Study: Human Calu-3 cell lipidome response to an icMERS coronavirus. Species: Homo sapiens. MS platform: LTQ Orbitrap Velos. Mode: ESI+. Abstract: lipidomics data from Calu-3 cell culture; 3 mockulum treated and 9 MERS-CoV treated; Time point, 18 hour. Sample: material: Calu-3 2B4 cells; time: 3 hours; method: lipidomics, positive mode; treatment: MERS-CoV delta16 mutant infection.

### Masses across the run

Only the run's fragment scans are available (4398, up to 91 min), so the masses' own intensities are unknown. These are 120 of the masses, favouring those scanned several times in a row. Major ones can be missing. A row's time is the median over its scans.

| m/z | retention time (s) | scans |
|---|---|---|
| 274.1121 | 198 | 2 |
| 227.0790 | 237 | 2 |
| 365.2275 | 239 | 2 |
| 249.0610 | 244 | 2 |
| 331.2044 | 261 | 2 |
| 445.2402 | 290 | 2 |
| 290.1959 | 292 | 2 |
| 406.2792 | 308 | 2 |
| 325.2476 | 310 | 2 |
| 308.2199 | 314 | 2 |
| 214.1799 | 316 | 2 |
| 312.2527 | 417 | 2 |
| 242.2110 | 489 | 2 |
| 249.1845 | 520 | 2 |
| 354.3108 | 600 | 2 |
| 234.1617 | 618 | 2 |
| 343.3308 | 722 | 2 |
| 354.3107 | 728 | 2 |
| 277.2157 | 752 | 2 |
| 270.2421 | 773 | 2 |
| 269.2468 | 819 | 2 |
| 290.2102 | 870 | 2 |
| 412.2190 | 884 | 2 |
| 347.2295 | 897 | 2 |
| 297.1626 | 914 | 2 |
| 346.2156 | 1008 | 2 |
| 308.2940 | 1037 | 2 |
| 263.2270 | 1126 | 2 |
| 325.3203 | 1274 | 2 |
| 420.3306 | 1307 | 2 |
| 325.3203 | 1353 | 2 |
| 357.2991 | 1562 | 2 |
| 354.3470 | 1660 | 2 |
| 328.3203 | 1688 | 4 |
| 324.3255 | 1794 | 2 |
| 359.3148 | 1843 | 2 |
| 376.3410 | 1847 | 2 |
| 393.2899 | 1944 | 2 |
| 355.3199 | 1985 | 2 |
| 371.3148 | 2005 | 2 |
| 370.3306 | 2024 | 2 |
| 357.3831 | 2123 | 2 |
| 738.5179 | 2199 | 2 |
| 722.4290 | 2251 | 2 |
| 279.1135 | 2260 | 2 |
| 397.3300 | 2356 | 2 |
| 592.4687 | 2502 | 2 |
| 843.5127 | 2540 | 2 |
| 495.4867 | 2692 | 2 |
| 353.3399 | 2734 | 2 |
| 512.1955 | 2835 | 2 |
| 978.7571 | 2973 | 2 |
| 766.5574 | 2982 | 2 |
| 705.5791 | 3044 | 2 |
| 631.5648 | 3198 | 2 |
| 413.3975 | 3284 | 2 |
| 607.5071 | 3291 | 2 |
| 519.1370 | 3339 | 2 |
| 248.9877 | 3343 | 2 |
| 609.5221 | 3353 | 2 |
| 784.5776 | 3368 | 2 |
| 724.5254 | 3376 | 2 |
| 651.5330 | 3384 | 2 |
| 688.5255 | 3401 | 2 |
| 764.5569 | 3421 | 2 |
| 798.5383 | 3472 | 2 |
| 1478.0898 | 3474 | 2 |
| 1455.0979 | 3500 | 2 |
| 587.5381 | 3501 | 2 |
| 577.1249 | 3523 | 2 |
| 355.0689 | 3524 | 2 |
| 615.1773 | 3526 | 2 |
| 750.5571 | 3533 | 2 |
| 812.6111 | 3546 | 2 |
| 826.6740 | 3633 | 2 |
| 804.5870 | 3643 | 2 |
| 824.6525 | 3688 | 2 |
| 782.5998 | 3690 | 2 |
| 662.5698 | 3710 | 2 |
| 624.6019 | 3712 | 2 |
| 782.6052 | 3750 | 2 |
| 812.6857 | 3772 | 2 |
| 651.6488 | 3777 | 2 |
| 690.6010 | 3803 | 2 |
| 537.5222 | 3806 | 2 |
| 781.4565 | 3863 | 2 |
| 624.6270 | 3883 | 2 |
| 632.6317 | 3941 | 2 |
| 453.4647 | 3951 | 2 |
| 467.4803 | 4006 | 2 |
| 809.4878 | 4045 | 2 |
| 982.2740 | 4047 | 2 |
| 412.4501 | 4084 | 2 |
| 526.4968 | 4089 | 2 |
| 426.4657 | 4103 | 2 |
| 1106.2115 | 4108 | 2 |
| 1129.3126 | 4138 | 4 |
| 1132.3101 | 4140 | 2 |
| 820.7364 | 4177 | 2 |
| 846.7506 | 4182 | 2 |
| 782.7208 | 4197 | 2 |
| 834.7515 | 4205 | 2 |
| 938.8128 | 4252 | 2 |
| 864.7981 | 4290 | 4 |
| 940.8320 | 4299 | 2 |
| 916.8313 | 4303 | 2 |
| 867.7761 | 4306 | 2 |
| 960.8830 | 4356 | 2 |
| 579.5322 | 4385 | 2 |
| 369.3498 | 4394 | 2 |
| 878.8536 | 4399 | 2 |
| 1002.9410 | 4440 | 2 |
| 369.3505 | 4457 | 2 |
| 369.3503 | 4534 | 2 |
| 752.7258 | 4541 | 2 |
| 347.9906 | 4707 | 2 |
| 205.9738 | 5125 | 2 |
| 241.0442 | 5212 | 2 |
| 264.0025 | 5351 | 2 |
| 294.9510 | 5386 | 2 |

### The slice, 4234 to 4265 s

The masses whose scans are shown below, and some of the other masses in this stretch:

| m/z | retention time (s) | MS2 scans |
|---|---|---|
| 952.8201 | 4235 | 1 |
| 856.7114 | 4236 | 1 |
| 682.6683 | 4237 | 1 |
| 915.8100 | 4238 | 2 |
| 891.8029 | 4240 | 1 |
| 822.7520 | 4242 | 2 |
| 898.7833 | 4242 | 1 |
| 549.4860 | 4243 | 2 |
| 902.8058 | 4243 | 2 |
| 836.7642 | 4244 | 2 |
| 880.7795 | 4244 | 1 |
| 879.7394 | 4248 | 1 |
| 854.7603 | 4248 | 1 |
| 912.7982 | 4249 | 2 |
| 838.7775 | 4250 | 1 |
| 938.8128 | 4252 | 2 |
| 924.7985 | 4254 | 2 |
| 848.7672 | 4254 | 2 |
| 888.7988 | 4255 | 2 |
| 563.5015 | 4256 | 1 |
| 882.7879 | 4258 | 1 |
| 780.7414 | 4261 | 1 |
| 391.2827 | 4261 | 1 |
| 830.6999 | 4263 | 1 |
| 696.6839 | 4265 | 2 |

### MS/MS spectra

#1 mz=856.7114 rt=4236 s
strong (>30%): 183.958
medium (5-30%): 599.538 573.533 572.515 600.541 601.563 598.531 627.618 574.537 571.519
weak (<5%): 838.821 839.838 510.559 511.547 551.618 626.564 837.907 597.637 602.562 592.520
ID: Ion formula probably C50H99NO7P+. This scan alone may not settle the call.

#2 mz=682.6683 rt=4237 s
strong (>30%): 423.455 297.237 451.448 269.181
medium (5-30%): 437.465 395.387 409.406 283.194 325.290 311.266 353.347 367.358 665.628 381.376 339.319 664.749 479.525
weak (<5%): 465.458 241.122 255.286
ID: The ion is C43H88NO4+.

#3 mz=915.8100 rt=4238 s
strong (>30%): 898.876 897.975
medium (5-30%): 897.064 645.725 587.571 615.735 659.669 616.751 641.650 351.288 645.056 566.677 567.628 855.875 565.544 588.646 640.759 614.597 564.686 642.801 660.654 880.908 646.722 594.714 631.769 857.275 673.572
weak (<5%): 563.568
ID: Ion formula probably C57H107N2O6+. Another ion of the same compound would help confirm this.

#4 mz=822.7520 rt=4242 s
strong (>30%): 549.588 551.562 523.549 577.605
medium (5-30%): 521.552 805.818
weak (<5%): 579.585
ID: Ion formula probably C51H100NO6+. This scan alone may not settle the call.

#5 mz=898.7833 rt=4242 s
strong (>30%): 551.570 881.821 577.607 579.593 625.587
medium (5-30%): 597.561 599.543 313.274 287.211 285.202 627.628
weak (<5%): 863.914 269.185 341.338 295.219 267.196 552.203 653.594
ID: Ion formula probably C57H104NO6+. Some main peaks are unassigned, so the spectrum may be mixed.

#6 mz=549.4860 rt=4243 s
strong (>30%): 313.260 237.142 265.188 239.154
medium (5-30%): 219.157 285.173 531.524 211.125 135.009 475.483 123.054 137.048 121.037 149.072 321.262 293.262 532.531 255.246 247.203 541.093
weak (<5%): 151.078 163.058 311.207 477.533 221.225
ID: Ion formula probably C35H65O4+. This scan alone may not settle the call.

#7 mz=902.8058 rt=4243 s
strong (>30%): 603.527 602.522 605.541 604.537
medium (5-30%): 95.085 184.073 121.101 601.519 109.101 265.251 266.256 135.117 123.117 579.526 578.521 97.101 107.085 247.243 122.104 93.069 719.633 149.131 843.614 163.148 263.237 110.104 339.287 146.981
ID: Fragments with one fitting formula: 163.148 C12H19+, 149.131 C11H17+, 135.117 C10H15+, 123.117 C9H15+, 121.101 C9H13+, 109.101 C8H13+, 107.085 C8H11+, 97.101 C7H13+, 95.085 C7H11+, 93.069 C7H9+. Formula: undetermined. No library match.

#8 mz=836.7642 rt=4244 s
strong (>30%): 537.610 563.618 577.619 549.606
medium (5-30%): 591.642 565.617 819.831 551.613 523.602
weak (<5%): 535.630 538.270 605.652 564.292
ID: The ion is C52H102NO6+. This scan alone may not settle the call.

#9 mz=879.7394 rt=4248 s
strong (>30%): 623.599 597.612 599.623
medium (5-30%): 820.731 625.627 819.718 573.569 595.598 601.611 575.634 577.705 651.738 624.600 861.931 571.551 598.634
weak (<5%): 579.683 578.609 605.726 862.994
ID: Likely formula C55H100O6 ([M+Na]+, ion C55H100NaO6+). This scan alone may not settle the call.
Peak assignments:
  623.599 = C40H79O4+
  819.718 = C53H96NaO4+ (loss of C2H4O2)
  820.731 = C55H96O4+•

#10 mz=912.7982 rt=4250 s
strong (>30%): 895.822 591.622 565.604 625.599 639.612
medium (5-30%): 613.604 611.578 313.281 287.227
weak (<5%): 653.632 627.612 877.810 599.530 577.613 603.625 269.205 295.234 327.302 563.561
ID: Ion formula probably C58H106NO6+. This scan alone may not settle the call. Some main peaks are unassigned, so the spectrum may be mixed.

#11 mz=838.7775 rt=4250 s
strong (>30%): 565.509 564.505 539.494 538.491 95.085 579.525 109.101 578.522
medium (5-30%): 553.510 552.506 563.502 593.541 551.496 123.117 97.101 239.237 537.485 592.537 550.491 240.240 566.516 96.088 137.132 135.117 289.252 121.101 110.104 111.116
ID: Fragments with one fitting formula: 137.132 C10H17+, 135.117 C10H15+, 123.117 C9H15+, 121.101 C9H13+, 111.116 C8H15+, 109.101 C8H13+, 97.101 C7H13+, 95.085 C7H11+. Formula: undetermined. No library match.

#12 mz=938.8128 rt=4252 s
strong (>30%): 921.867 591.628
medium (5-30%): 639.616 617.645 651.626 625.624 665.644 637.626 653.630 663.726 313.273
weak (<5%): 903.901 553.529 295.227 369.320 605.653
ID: Ion formula probably C60H108NO6+.
Peak assignments:
  313.273 = C19H37O3+
  637.626 = C45H81O+
  651.626 = C42H83O4+
  665.644 = C43H85O4+

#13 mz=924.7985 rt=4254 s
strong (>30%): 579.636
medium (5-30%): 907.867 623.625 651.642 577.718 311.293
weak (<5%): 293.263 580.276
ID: Ion formula probably C59H106NO6+.

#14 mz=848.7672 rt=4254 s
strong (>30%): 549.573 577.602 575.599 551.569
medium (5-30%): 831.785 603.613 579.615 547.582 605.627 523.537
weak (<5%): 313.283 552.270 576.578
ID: Ion formula probably C53H102NO6+. This scan alone may not settle the call.

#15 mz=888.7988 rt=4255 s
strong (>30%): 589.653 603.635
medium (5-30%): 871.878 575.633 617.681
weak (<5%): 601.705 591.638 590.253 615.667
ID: Ion formula probably C56H106NO6+. This scan alone may not settle the call.

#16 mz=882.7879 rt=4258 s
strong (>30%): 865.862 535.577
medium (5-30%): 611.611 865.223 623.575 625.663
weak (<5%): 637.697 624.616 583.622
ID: Ion formula probably C57H104NO5+. This scan alone may not settle the call.

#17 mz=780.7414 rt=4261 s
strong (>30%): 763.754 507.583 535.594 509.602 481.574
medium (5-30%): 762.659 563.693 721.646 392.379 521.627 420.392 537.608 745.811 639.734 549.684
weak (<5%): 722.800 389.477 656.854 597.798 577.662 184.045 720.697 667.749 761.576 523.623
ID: Ion formula probably C49H98NO5+. This scan alone may not settle the call.

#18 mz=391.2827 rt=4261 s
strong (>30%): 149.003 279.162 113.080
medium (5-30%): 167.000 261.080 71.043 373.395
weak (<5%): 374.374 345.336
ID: Ion formula probably C24H39O4+. This scan alone may not settle the call. Some main peaks are unassigned, so the spectrum may be mixed.

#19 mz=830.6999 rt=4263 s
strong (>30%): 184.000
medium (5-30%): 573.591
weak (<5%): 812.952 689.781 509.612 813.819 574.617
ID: Likely the lipid PC O-40:1 (C48H96NO7P, [M+H]+).
Peak assignments:
  184.000 = C3H7NO6P+

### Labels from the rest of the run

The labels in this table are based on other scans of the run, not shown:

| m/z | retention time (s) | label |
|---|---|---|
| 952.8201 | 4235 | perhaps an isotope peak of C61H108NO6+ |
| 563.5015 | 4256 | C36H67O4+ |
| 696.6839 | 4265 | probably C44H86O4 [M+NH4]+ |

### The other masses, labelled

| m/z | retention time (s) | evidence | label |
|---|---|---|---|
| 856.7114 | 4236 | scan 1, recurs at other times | tentatively C50H99NO7P+ (perhaps background, or a peak's tail) |
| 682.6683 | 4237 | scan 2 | probably C43H88NO4+ |
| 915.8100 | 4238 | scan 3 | tentatively C57H107N2O6+ |
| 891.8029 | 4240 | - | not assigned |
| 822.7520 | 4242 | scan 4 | tentatively C51H100NO6+ |
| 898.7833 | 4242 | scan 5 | tentatively C57H104NO6+ (the spectrum may be mixed) |
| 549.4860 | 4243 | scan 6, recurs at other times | tentatively C35H65O4+ (perhaps background, or a peak's tail) |
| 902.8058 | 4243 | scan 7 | not assigned |
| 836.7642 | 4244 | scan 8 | probably C52H102NO6+ |
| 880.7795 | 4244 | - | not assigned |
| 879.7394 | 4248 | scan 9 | probably C55H100O6 [M+Na]+ |
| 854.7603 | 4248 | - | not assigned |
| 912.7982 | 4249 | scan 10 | tentatively C58H106NO6+ (the spectrum may be mixed) |
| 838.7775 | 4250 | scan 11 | not assigned |
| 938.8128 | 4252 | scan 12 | tentatively C60H108NO6+ |
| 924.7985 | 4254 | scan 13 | tentatively C59H106NO6+ |
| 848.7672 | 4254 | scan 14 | tentatively C53H102NO6+ |
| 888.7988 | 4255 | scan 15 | tentatively C56H106NO6+ |
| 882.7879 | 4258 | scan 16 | tentatively C57H104NO5+ |
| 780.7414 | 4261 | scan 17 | tentatively C49H98NO5+ |
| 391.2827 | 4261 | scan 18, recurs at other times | tentatively C24H39O4+ (the spectrum may be mixed) (perhaps background, or a peak's tail) |
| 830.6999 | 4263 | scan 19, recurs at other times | likely PC O-40:1, C48H96NO7P [M+H]+ (perhaps background, or a peak's tail) |